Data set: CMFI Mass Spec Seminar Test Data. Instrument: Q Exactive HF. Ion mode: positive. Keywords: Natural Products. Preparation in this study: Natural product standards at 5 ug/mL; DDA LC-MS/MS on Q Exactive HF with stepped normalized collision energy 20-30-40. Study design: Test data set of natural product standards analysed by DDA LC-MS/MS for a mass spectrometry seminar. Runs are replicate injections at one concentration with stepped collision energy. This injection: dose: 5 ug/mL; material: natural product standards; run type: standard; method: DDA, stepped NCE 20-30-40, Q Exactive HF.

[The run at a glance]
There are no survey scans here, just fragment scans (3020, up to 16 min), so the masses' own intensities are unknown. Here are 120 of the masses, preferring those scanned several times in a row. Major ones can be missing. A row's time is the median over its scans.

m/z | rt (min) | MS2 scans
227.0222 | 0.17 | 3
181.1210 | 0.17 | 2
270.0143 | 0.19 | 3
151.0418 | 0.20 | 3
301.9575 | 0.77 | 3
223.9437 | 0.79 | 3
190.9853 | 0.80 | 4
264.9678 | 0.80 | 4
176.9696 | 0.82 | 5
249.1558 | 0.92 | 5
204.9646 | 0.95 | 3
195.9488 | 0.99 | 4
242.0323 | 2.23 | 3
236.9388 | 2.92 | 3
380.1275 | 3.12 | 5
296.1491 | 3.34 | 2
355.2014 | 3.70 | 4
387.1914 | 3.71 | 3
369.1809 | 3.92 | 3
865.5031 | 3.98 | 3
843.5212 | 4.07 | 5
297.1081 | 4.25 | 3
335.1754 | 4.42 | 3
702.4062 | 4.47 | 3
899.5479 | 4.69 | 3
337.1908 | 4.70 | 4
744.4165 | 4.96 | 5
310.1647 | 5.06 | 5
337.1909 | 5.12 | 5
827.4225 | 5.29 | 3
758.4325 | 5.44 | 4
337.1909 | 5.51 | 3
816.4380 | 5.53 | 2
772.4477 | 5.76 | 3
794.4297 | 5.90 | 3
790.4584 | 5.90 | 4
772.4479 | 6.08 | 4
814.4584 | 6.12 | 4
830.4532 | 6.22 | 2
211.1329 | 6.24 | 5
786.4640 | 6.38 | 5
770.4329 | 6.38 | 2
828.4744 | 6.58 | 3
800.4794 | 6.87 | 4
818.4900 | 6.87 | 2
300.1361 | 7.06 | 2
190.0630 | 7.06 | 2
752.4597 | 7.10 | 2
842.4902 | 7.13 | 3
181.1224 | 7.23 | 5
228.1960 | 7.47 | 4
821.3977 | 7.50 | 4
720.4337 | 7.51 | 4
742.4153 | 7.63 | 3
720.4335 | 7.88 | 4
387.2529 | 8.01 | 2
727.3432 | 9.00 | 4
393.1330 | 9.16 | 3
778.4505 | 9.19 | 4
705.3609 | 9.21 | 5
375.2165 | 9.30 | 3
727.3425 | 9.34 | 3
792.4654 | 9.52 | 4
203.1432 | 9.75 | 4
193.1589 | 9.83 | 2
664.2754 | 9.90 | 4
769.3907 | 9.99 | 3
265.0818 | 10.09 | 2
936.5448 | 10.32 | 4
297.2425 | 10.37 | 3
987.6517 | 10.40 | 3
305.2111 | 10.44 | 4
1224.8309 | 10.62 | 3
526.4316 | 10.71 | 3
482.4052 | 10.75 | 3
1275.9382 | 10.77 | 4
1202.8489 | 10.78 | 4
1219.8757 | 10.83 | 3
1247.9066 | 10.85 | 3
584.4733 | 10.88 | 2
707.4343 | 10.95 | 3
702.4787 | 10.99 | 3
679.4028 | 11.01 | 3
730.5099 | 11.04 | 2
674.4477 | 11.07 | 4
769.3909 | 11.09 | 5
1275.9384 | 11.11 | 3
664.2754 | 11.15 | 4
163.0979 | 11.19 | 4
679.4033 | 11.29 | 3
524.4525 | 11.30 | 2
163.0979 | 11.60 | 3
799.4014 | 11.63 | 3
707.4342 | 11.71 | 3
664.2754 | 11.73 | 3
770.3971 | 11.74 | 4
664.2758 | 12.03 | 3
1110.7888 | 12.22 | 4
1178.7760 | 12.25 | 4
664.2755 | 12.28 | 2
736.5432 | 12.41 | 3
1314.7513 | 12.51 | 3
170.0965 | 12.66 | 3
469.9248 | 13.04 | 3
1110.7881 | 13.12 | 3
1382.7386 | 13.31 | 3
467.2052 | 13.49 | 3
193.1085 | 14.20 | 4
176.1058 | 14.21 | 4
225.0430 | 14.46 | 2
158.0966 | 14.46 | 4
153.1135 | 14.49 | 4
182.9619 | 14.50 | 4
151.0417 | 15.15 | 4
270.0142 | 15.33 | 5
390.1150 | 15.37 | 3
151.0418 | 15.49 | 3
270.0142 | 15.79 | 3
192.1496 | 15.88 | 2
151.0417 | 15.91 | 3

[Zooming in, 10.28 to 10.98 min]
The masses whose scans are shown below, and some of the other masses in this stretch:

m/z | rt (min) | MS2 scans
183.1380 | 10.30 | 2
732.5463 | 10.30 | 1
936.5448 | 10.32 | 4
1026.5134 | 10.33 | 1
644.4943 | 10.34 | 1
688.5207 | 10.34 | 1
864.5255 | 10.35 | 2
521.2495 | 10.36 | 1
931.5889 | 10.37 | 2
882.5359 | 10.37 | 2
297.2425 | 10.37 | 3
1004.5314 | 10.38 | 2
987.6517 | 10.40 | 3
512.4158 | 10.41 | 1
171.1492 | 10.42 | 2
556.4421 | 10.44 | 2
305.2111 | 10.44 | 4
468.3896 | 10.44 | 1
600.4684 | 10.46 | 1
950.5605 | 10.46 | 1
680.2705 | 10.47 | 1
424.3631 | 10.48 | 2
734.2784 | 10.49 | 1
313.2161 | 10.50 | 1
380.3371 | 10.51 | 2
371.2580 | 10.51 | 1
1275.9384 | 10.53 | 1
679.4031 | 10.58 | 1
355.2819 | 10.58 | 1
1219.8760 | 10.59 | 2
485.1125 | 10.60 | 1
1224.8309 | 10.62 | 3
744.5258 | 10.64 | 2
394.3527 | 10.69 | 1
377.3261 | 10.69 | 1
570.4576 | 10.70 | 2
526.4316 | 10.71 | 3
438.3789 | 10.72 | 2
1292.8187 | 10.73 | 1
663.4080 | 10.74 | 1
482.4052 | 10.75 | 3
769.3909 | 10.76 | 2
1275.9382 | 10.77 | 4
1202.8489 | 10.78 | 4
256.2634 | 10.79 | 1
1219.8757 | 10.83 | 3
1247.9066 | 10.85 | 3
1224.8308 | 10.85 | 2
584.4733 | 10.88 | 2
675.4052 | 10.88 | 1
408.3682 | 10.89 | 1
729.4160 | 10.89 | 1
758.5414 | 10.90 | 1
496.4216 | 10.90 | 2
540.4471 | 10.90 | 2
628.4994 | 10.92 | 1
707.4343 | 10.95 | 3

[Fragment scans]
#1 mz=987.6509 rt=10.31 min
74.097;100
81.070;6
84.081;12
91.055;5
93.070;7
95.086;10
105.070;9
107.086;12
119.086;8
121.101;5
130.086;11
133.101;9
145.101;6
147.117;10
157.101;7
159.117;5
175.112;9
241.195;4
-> Tentatively CCOC1CCC(CC(C)C2CC(=O)C(C)C=C(C)C(OCC)C(OC)C(=O)C(C)CC(C)C=CC=CC=C(C)C(OC)CC3CCC(C)C(O)(O3)C(=O)C(=O)N3CCCCC3C(=O)O2)CC1OC or a related isomer (C55H87NO13, [M+NH4]+). Estimated probability 0.52.
Chance of each structure for C55H87NO13 [M+NH4]+:
6% CCCCOC1CCC(CC(C)C2CC(=O)C(C)C=C(C)C(O)C(OC)C(=O)C(C)CC(C)C=CC=CC=C(C)C(OC)CC3CCC(C)C(O)(O3)C(=O)C(=O)N3CCCCC3C(=O)O2)CC1OC
6% CCOC1CCC(CC(C)C2CC(=O)C(C)C=C(C)C(OCC)C(OC)C(=O)C(C)CC(C)C=CC=CC=C(C)C(OC)CC3CCC(C)C(O)(O3)C(=O)C(=O)N3CCCCC3C(=O)O2)CC1OC
5% C=C1C(C)CC(C)C=CC=CC=C(C)C(OC)CC2CCC(C)C(O)(O2)C(=O)C(=O)N2CCCCC2C(=O)OC(C(C)CC2CCC(OCCOC)C(OC)C2)CC(=O)C(C)C=C(C)C(O)C1OC
4% CCCOC1CCC(CC(C)C2CC(=O)C(C)C=C(C)C(OC)C(OC)C(=O)C(C)CC(C)C=CC=CC=C(C)C(OC)CC3CCC(C)C(O)(O3)C(=O)C(=O)N3CCCCC3C(=O)O2)CC1OC
79% other
Peaks:
241.195 C18H25+
175.112 C12H15O+
159.117 C12H15+
157.101 C12H13+
147.117 C11H15+
145.101 C11H13+
133.101 C10H13+
130.086 C6H12NO2+
121.101 C9H13+
119.086 C9H11+
107.086 C8H11+
105.070 C8H9+
95.086 C7H11+
93.070 C7H9+
91.055 C7H7+
84.081 C5H10N+
81.070 C6H9+
74.097 C4H12N+

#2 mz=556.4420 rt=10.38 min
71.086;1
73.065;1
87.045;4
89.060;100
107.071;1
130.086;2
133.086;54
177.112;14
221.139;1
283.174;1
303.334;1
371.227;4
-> [M+NH4]+ of C28H58O9; probably Octaethylene glycol monododecyl ether, CCCCCCCCCCCCOCCOCCOCCOCCOCCOCCOCCOCCO or a near isomer. Estimated probability 0.74.
Peaks:
177.112 C8H17O4+
133.086 C6H13O3+
89.060 C4H9O2+

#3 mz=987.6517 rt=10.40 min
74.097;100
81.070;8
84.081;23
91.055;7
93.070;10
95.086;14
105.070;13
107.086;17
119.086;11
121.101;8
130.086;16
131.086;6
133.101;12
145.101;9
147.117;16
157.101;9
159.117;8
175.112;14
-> Tentatively CCOC1CCC(CC(C)C2CC(=O)C(C)C=C(C)C(OCC)C(OC)C(=O)C(C)CC(C)C=CC=CC=C(C)C(OC)CC3CCC(C)C(O)(O3)C(=O)C(=O)N3CCCCC3C(=O)O2)CC1OC or a related isomer (C55H87NO13, [M+NH4]+). Estimated probability 0.52.
Chance of each structure for C55H87NO13 [M+NH4]+:
6% CCCCOC1CCC(CC(C)C2CC(=O)C(C)C=C(C)C(O)C(OC)C(=O)C(C)CC(C)C=CC=CC=C(C)C(OC)CC3CCC(C)C(O)(O3)C(=O)C(=O)N3CCCCC3C(=O)O2)CC1OC
6% CCOC1CCC(CC(C)C2CC(=O)C(C)C=C(C)C(OCC)C(OC)C(=O)C(C)CC(C)C=CC=CC=C(C)C(OC)CC3CCC(C)C(O)(O3)C(=O)C(=O)N3CCCCC3C(=O)O2)CC1OC
5% C=C1C(C)CC(C)C=CC=CC=C(C)C(OC)CC2CCC(C)C(O)(O2)C(=O)C(=O)N2CCCCC2C(=O)OC(C(C)CC2CCC(OCCOC)C(OC)C2)CC(=O)C(C)C=C(C)C(O)C1OC
4% CCCOC1CCC(CC(C)C2CC(=O)C(C)C=C(C)C(OC)C(OC)C(=O)C(C)CC(C)C=CC=CC=C(C)C(OC)CC3CCC(C)C(O)(O3)C(=O)C(=O)N3CCCCC3C(=O)O2)CC1OC
79% other
Peaks:
175.112 C12H15O+
159.117 C12H15+
157.101 C12H13+
147.117 C11H15+
145.101 C11H13+
133.101 C10H13+
131.086 C10H11+
130.086 C6H12NO2+
121.101 C9H13+
119.086 C9H11+
107.086 C8H11+
105.070 C8H9+
95.086 C7H11+
93.070 C7H9+
91.055 C7H7+
84.081 C5H10N+
81.070 C6H9+
74.097 C4H12N+

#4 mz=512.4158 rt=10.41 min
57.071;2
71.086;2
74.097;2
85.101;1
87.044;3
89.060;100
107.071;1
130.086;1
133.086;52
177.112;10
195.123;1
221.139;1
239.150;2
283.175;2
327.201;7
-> Likely formula C26H54O8 ([M+NH4]+, ion C26H58NO8+). Estimated probability 0.96. Likely class: Organooxygen compounds.
Peaks:
327.201 C14H31O8+
177.112 C8H17O4+
133.086 C6H13O3+
89.060 C4H9O2+

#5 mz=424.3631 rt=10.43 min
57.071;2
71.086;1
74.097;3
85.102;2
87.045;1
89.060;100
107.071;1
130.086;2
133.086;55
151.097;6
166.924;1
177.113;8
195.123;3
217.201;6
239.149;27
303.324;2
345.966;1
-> [M+NH4]+ of C22H46O6; probably Laureth-5, CCCCCCCCCCCCOCCOCCOCCOCCOCCO or a near isomer. Estimated probability 0.77.
Chance of each structure for C22H46O6 [M+NH4]+:
48% Laureth-5, CCCCCCCCCCCCOCCOCCOCCOCCOCCO
17% CCCCCCCCCCC(C)OCCOCCOCCOCCOCCO
9% CCCCCCCCCC(CC)OCCOCCOCCOCCOCCO
4% CCCCCCCC(CCCC)OCCOCCOCCOCCOCCO
22% other
Peaks:
239.149 C10H23O6+
151.097 C6H15O4+

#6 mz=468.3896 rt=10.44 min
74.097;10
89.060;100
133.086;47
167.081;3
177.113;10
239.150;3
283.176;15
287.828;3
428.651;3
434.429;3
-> Likely formula C24H50O7 ([M+NH4]+, ion C24H54NO7+). Estimated probability 0.88. Likely class: Organooxygen compounds.
Chance of each structure for C24H50O7 [M+NH4]+:
15% Hexaethylene glycol monododecyl ether, CCCCCCCCCCCCOCCOCCOCCOCCOCCOCCO
5% CCCCCCCCCCC(C)OCCOCCOCCOCCOCCOCCO (in silico)
4% CCCCCCCC(CCCC)OCCOCCOCCOCCOCCOCCO
76% other
Peaks:
283.176 C12H27O7+

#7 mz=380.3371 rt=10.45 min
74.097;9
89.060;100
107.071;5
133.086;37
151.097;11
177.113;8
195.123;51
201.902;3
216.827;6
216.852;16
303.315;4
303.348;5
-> Tentatively 3,6,9,12-Tetraoxatetracosan-1-ol, CCCCCCCCCCCCOCCOCCOCCOCCO or a related isomer (C20H42O5, [M+NH4]+). Estimated probability 0.68. Likely class: Organooxygen compounds.
Peaks:
195.123 C8H19O5+
151.097 C6H15O4+
107.071 C4H11O3+

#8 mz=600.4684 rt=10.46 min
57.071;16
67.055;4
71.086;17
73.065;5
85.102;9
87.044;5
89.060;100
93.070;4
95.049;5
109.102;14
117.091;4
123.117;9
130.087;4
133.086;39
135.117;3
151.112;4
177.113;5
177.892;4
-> Formula C30H62O10, ion [M+NH4]+. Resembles Polidocanol (CCCCCCCCCCCCOCCOCCOCCOCCOCCOCCOCCOCCOCCO) but not peak for peak; possibly an isomer. The spectrum does not place double bonds or branches. Class: Organic oxygen compounds / Organooxygen compounds.
Peaks:
177.113 C8H17O4+
133.086 C6H13O3+
117.091 C6H13O2+
89.060 C4H9O2+
85.102 C6H13+
73.065 C4H9O+
71.086 C5H11+
57.071 C4H9+

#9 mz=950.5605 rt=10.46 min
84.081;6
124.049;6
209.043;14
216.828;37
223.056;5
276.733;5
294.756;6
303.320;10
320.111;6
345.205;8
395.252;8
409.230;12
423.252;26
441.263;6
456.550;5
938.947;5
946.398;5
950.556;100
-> Ion formula probably C52H81NNaO13+. Estimated probability 0.57.
Chance of each structure for C52H81NO13 [M+Na]+:
10% COC1CC2CCC(C)C(O)(O2)C(=O)C(=O)N2CCCCC2(C)C(=O)OC(C(C)CC2CCC(O)C(OC)C2)CC(=O)C(C)C=C(C)C(O)C(OC)C(=O)C(C)CC(C)C=CC=CC=C1C
8% C49-methyl rapamycin, CCOC1CC2CCC(C)C(O)(O2)C(=O)C(=O)N2CCCCC2C(=O)OC(C(C)CC2CCC(O)C(OC)C2)CC(=O)C(C)C=C(C)C(O)C(OC)C(=O)C(C)CC(C)C=CC=CC=C1C
5% COC1CC2CCC(C)C(O)(O2)C(=O)C(=O)N2CCCCC2C(=O)OC(C(C)CC2CCC(O)C(OC)C2)CC(=O)C(C)C=C(C)C(O)C(OC)C(=O)C(C)C(C)C(C)C=CC=CC=C1C
3% COC1CC2CCC(C)C(O)(O2)C(=O)C(=O)N2CCCCC2(C)C(=O)OC(C(C)CC2CCC(O)C(OC)C2)CC(=O)C(C)=CC(C)C(O)C(OC)C(=O)C(C)CC(C)C=CC=CC=C1C
3% COC1CC2CCC(C)C(O)(O2)C(=O)C(=O)N2CCCCC2C(=O)OC(C(C)CC2CCC(O)C(OC)C2)CC(=O)C(C)C=C(C)C(O)C(OC)C(=O)C(C)CCC(C)C=CC=CC=C1C
71% other
Peaks:
950.556 precursor
441.263 C27H37O5+
423.252 C25H36NaO4+
345.205 C19H30NaO4+
320.111 C14H19NNaO6+
209.043 C8H10NaO5+
84.081 C5H10N+

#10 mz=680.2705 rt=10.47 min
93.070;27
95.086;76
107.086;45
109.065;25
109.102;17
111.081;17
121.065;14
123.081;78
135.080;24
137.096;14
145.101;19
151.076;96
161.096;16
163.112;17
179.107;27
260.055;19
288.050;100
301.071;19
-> Likely formula C36H41NO12 ([M+H]+, ion C36H42NO12+). Estimated probability 0.71. Likely class: Naphthofurans.
Peaks:
301.071 C16H13O6+
288.050 C14H10NO6+
260.055 C13H10NO5+
179.107 C11H15O2+
163.112 C11H15O+
161.096 C11H13O+
151.076 C9H11O2+
145.101 C11H13+
137.096 C9H13O+
135.080 C9H11O+
123.081 C8H11O+
121.065 C8H9O+
111.081 C7H11O+
109.102 C8H13+
109.065 C7H9O+
107.086 C8H11+
95.086 C7H11+
93.070 C7H9+

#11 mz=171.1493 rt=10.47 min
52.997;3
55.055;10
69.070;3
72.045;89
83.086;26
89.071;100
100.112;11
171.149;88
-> Likely formula C9H18N2O ([M+H]+, ion C9H19N2O+). Estimated probability 0.90.
Chance of each structure for C9H18N2O [M+H]+:
14% 3-Cyclohexyl-1,1-dimethylurea, CN(C)C(=O)NC1CCCCC1
86% other
Peaks:
171.149 precursor
100.112 C6H14N+
89.071 C3H9N2O+
83.086 C6H11+
72.045 C3H6NO+
55.055 C4H7+

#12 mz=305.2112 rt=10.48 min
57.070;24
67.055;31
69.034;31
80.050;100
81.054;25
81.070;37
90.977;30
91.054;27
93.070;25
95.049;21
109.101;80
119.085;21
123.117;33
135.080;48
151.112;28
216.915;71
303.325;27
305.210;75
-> Likely formula C19H28O3 ([M+H]+, ion C19H29O3+). Estimated probability 0.85.
Peaks:
305.210 precursor
151.112 C10H15O+
135.080 C9H11O+
123.117 C9H15+
119.085 C9H11+
109.101 C8H13+
95.049 C6H7O+
93.070 C7H9+
91.054 C7H7+
81.070 C6H9+
69.034 C4H5O+
67.055 C5H7+
57.070 C4H9+

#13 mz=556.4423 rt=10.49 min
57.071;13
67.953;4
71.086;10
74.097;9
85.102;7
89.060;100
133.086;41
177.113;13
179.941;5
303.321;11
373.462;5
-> [M+NH4]+ of C28H58O9; probably Octaethylene glycol monododecyl ether, CCCCCCCCCCCCOCCOCCOCCOCCOCCOCCOCCOCCO or a near isomer. Estimated probability 0.70. Likely class: Organooxygen compounds.
Peaks:
177.113 C8H17O4+
133.086 C6H13O3+
89.060 C4H9O2+
85.102 C6H13+
71.086 C5H11+
57.071 C4H9+

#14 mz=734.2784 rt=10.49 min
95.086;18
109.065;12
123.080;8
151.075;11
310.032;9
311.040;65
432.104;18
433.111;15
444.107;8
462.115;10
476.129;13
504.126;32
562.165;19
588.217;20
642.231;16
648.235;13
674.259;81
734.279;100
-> Likely formula C37H45NO13 ([M+Na]+, ion C37H45NNaO13+). Estimated probability 0.98.
Chance of each structure for C37H45NO13 [M+Na]+:
9% 3-hydroxyrifamycin S, COC1C=COC2(C)Oc3c(C)c(O)c4c(c3C2=O)C(=O)C(=O)C(=C4O)NC(=O)C(C)=CC=CC(C)C(O)C(C)C(O)C(C)C(OC(C)=O)C1C
8% Rifamorpholine A, COC1C=COC2(C)Oc3c(C)c(O)c4c5c(c(O)c(O)c4c3C2=O)N=C(O)C(C)(C=CC=C(C)C(O)C(C)C(O)C(C)C(OC(C)=O)C1C)O5
4% COC1C=COC2(C)Oc3cc(O)c4c(O)c(c(C=O)c(O)c4c3C2=O)NC(=O)C(C)=CC=CC(C)C(O)C(C)C(O)C(C)C(OC(C)=O)C1C
79% other
Peaks:
734.279 precursor
674.259 C35H41NNaO11+
642.231 C34H37NNaO10+
588.217 C28H37NaO12+•
562.165 C25H31NaO13+•
504.126 C25H23NNaO9+
476.129 C21H25NaO11+•
462.115 C20H23NaO11+•
444.107 C25H18NO7+
433.111 C19H22NaO10+
432.104 C19H21NaO10+•
311.040 C13H11O9+
310.032 C14H9NNaO6+
151.075 C9H11O2+
123.080 C8H11O+
109.065 C7H9O+
95.086 C7H11+

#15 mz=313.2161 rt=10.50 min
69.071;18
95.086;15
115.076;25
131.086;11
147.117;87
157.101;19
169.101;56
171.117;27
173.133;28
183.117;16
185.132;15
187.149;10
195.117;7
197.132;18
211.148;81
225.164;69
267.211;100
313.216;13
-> The ion is C21H29O2+. Estimated probability 1.00.
Peaks:
313.216 precursor
267.211 C20H27+
225.164 C17H21+
211.148 C16H19+
197.132 C15H17+
195.117 C15H15+
187.149 C14H19+
185.132 C14H17+
183.117 C14H15+
173.133 C13H17+
171.117 C13H15+
169.101 C13H13+
157.101 C12H13+
147.117 C11H15+
131.086 C10H11+
115.076 C6H11O2+
95.086 C7H11+
69.071 C5H9+

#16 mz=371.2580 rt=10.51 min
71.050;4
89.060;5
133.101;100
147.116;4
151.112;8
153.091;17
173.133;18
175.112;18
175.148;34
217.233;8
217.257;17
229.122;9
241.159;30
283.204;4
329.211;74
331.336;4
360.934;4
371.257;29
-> The ion is C24H35O3+. Estimated probability 0.95.
Peaks:
371.257 precursor
329.211 C21H29O3+
241.159 C17H21O+
229.122 C15H17O2+
175.148 C13H19+
175.112 C12H15O+
173.133 C13H17+
153.091 C9H13O2+
151.112 C10H15O+
147.116 C11H15+
133.101 C10H13+
71.050 C4H7O+

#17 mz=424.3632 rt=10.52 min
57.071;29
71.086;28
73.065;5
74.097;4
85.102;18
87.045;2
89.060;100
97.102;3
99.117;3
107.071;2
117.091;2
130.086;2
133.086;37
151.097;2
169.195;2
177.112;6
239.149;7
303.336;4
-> Tentatively Laureth-5, CCCCCCCCCCCCOCCOCCOCCOCCOCCO or a related isomer (C22H46O6, [M+NH4]+). Estimated probability 0.69. Likely class: Organooxygen compounds.
Peaks:
239.149 C10H23O6+
85.102 C6H13+
73.065 C4H9O+
71.086 C5H11+
57.071 C4H9+

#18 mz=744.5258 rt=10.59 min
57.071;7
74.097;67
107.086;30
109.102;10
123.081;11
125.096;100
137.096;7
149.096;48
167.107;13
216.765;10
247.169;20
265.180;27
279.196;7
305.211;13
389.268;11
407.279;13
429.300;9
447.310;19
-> The ion is C40H74NO11+. Estimated probability 0.98.
Peaks:
407.279 C24H39O5+
305.211 C19H29O3+
279.196 C17H27O3+
265.180 C16H25O3+
247.169 C16H23O2+
167.107 C10H15O2+
149.096 C10H13O+
137.096 C9H13O+
125.096 C8H13O+
123.081 C8H11O+
109.102 C8H13+
107.086 C8H11+
57.071 C4H9+

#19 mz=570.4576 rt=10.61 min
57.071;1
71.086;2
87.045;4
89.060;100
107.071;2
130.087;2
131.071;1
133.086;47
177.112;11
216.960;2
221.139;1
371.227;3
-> Likely formula C29H60O9 ([M+NH4]+, ion C29H64NO9+). Estimated probability 0.96.
Chance of each structure for C29H60O9 [M+NH4]+:
26% CCCCCCCCCCCC(C)OCCOCCOCCOCCOCCOCCOCCOCCO
14% CCCCCCCCCCCCCOCCOCCOCCOCCOCCOCCOCCOCCO
4% CCCCCCCCCCC(CC)OCCOCCOCCOCCOCCOCCOCCOCCO (in silico)
3% CCCCCCC(CCCCCC)OCCOCCOCCOCCOCCOCCOCCOCCO (in silico)
53% other
Peaks:
177.112 C8H17O4+
133.086 C6H13O3+
89.060 C4H9O2+

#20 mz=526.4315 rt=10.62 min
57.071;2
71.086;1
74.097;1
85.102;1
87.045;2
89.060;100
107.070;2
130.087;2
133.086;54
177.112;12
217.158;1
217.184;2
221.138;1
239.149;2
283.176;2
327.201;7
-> Likely formula C27H56O8 ([M+NH4]+, ion C27H60NO8+). Estimated probability 0.98. Likely class: Organooxygen compounds.
Chance of each structure for C27H56O8 [M+NH4]+:
19% CCCCCCCCCCCCCOCCOCCOCCOCCOCCOCCOCCO
10% CCCCCCCCCCCC(C)OCCOCCOCCOCCOCCOCCOCCO (in silico)
71% other
Peaks:
327.201 C14H31O8+

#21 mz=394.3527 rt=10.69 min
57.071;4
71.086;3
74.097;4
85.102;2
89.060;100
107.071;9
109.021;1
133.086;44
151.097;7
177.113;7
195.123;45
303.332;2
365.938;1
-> Likely formula C21H44O5 ([M+NH4]+, ion C21H48NO5+). Estimated probability 0.98. Likely class: Organooxygen compounds.
Chance of each structure for C21H44O5 [M+NH4]+:
13% 2-[2-[2-(2-tridecoxyethoxy)ethoxy]ethoxy]ethanol, CCCCCCCCCCCCCOCCOCCOCCOCCO
6% 2-[2-[2-(2-tridecan-7-yloxyethoxy)ethoxy]ethoxy]ethanol, CCCCCCC(CCCCCC)OCCOCCOCCOCCO
4% CCCCCCCCCCCC(C)OCCOCCOCCOCCO (in silico)
77% other
Peaks:
195.123 C8H19O5+
151.097 C6H15O4+
107.071 C4H11O3+
57.071 C4H9+

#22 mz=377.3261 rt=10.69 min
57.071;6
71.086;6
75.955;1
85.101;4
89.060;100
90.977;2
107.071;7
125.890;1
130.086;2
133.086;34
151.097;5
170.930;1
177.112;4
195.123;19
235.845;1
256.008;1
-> Elutes with scan 21, and the two masses fit one molecule, C21H44O5, as [M+NH4]+ there and [M+H]+ here. Tentatively 2-[2-[2-(2-tridecoxyethoxy)ethoxy]ethoxy]ethanol, CCCCCCCCCCCCCOCCOCCOCCOCCO or a related isomer (C21H44O5, [M+H]+). Estimated probability 0.58. Likely class: Organooxygen compounds.
Peaks:
195.123 C8H19O5+
151.097 C6H15O4+
107.071 C4H11O3+
71.086 C5H11+
57.071 C4H9+

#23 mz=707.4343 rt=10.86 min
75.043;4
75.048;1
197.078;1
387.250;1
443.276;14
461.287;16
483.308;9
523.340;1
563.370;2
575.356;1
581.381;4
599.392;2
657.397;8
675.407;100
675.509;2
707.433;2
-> Likely formula C37H64O11 ([M+Na]+, ion C37H64NaO11+). Estimated probability 0.99.
Peaks:
707.433 precursor
675.407 C36H60NaO10+
483.308 C28H44NaO5+
461.287 C25H42NaO6+
443.276 C25H40NaO5+

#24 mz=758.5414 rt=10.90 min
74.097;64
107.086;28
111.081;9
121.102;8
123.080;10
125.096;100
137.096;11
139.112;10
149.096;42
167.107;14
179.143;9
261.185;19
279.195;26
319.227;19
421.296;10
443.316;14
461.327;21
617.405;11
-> The ion is C41H76NO11+. Estimated probability 0.98.
Peaks:
421.296 C25H41O5+
319.227 C20H31O3+
279.195 C17H27O3+
261.185 C17H25O2+
179.143 C12H19O+
167.107 C10H15O2+
149.096 C10H13O+
139.112 C9H15O+
137.096 C9H13O+
125.096 C8H13O+
123.080 C8H11O+
121.102 C9H13+
111.081 C7H11O+
107.086 C8H11+

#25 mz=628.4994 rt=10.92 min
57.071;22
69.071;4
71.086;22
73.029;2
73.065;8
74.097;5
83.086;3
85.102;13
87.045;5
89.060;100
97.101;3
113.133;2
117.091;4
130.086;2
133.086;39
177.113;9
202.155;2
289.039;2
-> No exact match. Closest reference: Polidocanol, CCCCCCCCCCCCOCCOCCOCCOCCOCCOCCOCCOCCOCCO ([M+NH4]+ 600.4681), shifted by +28.0313 (+C2H4). Formula C32H66O10, [M+NH4]+. Most simply C2H4 more (chain two carbons longer, or two methyls), position undetermined. Treat the relationship as a lead only.
Peaks:
177.113 C8H17O4+
133.086 C6H13O3+
117.091 C6H13O2+
113.133 C8H17+
97.101 C7H13+
89.060 C4H9O2+
87.045 C4H7O2+
85.102 C6H13+
83.086 C6H11+
73.065 C4H9O+
71.086 C5H11+
69.071 C5H9+
57.071 C4H9+

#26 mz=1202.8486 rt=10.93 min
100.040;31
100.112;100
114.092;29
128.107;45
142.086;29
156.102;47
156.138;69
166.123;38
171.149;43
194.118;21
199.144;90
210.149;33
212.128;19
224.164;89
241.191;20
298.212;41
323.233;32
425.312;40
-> Likely formula C62H111N11O12 ([M+H]+, ion C62H112N11O12+). Estimated probability 1.00. Likely class: Peptidomimetics.
Peaks:
323.233 C18H31N2O3+
298.212 C15H28N3O3+
241.191 C13H25N2O2+
224.164 C13H22NO2+
212.128 C11H18NO3+
210.149 C12H20NO2+
199.144 C10H19N2O2+
194.118 C11H16NO2+
171.149 C9H19N2O+
166.123 C10H16NO+
156.138 C9H18NO+
156.102 C8H14NO2+
142.086 C7H12NO2+
128.107 C7H14NO+
114.092 C6H12NO+
100.112 C6H14N+
100.040 C4H6NO2+

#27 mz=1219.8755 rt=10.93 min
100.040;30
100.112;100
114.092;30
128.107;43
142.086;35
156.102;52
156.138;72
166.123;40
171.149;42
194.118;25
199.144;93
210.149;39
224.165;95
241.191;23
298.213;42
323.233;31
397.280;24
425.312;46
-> Elutes with scan 26, and together they fit one molecule, C62H111N11O12, as [M+H]+ there and [M+NH4]+ here. So this ion is probably C62H115N12O12+.
Peaks:
323.233 C18H31N2O3+
298.213 C15H28N3O3+
241.191 C13H25N2O2+
224.165 C13H22NO2+
210.149 C12H20NO2+
199.144 C10H19N2O2+
194.118 C11H16NO2+
171.149 C9H19N2O+
166.123 C10H16NO+
156.138 C9H18NO+
156.102 C8H14NO2+
142.086 C7H12NO2+
128.107 C7H14NO+
114.092 C6H12NO+
100.112 C6H14N+
100.040 C4H6NO2+

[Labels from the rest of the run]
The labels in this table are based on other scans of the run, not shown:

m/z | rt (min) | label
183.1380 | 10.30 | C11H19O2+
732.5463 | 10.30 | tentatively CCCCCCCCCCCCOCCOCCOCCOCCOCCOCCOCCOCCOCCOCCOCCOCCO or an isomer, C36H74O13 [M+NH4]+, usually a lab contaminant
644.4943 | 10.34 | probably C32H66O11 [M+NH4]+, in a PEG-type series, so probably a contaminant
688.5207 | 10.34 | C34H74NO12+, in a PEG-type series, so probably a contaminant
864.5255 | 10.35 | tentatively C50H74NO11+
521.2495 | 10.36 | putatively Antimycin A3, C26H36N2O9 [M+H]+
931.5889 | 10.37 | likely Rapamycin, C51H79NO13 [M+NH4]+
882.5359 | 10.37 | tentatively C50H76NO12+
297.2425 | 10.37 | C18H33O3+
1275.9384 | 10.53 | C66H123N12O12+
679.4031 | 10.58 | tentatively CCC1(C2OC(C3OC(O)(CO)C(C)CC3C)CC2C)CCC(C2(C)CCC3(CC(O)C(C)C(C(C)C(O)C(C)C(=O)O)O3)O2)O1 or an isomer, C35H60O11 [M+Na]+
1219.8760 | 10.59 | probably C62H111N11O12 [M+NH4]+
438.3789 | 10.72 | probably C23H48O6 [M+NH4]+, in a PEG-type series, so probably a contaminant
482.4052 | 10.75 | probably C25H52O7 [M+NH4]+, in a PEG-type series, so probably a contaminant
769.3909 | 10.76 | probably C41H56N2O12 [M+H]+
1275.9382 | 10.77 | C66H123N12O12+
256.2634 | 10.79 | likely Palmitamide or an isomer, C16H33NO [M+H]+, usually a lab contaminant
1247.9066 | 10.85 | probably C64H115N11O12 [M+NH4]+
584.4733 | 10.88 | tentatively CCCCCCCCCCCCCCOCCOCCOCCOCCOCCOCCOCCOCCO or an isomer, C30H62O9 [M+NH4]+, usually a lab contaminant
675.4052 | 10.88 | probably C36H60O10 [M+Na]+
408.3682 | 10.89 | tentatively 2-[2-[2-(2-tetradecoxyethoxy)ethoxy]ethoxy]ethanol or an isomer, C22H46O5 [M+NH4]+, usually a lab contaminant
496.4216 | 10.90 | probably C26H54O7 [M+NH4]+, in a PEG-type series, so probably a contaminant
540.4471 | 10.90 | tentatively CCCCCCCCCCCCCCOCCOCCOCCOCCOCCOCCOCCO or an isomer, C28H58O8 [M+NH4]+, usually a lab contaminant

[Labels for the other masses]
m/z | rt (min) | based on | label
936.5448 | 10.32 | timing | probably [M+Na]+ of the molecule that gives 931.5889 (likely Rapamycin)
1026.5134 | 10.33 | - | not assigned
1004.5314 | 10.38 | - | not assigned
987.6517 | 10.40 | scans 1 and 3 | tentatively CCOC1CCC(CC(C)C2CC(=O)C(C)C=C(C)C(OCC)C(OC)C(=O)C(C)CC(C)C=CC=CC=C(C)C(OC)CC3CCC(C)C(O)(O3)C(=O)C(=O)N3CCCCC3C(=O)O2)CC1OC or an isomer, C55H87NO13 [M+NH4]+
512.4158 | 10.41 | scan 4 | probably C26H54O8 [M+NH4]+, in a PEG-type series, so probably a contaminant
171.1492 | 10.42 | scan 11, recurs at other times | probably C9H18N2O [M+H]+ (perhaps background, or a peak's tail)
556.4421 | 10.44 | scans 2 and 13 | likely Octaethylene glycol monododecyl ether or an isomer, C28H58O9 [M+NH4]+, usually a lab contaminant
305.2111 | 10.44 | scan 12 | probably C19H28O3 [M+H]+
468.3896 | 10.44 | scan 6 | probably C24H50O7 [M+NH4]+, in a PEG-type series, so probably a contaminant
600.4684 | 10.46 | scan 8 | tentatively Polidocanol or an isomer, C30H62O10 [M+NH4]+, usually a lab contaminant
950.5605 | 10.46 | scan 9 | tentatively C52H81NNaO13+
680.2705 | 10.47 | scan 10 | probably C36H41NO12 [M+H]+
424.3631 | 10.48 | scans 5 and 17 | likely Laureth-5 or an isomer, C22H46O6 [M+NH4]+, usually a lab contaminant
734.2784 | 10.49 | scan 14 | probably C37H45NO13 [M+Na]+
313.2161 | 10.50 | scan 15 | C21H29O2+
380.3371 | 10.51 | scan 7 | tentatively 3,6,9,12-Tetraoxatetracosan-1-ol or an isomer, C20H42O5 [M+NH4]+, usually a lab contaminant
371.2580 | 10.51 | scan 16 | C24H35O3+
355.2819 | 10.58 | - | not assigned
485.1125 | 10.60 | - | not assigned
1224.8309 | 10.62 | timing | probably [M+Na]+ of the molecule that gives 1219.8760 (C62H111N11O12)
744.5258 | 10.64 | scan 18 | C40H74NO11+
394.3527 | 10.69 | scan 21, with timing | probably [M+NH4]+ of the molecule that gives 377.3261 (C21H44O5), usually a lab contaminant
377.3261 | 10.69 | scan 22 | tentatively 2-[2-[2-(2-tridecoxyethoxy)ethoxy]ethoxy]ethanol or an isomer, C21H44O5 [M+H]+, usually a lab contaminant
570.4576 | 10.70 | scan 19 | probably C29H60O9 [M+NH4]+, in a PEG-type series, so probably a contaminant
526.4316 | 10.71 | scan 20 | probably C27H56O8 [M+NH4]+, in a PEG-type series, so probably a contaminant
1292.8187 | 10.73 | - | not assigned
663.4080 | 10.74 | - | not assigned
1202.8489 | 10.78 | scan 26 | probably C62H111N11O12 [M+H]+
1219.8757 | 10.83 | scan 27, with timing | probably [M+NH4]+ of the molecule that gives 1202.8489 (C62H111N11O12)
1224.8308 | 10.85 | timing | probably [M+Na]+ of the molecule that gives 1202.8489 (C62H111N11O12)
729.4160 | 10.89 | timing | probably [M+2Na-H]+ of the molecule that gives 707.4343 (C37H64O11)
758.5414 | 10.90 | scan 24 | C41H76NO11+
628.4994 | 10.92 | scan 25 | probably C32H66O10 [M+NH4]+, in a PEG-type series, so probably a contaminant
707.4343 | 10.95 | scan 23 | probably C37H64O11 [M+Na]+

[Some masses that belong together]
- At 10.37 min, 2 masses probably come from one molecule, likely Rapamycin (C51H79NO13): 931.5889 [M+NH4]+ and 936.5448 [M+Na]+.
- At 10.59 min, 2 masses probably come from one molecule, C62H111N11O12: 1219.8760 [M+NH4]+ and 1224.8309 [M+Na]+.
- At 10.69 min, 2 masses probably come from one molecule, tentatively 2-[2-[2-(2-tridecoxyethoxy)ethoxy]ethoxy]ethanol or an isomer (C21H44O5), usually a lab contaminant: 377.3261 [M+H]+ and 394.3527 [M+NH4]+.
- At 10.78 min, 3 masses probably come from one molecule, C62H111N11O12: 1202.8489 [M+H]+, 1224.8308 [M+Na]+ and 1219.8757 [M+NH4]+.
- At 10.95 min, 2 masses probably come from one molecule, C37H64O11: 707.4343 [M+Na]+ and 729.4160 [M+2Na-H]+.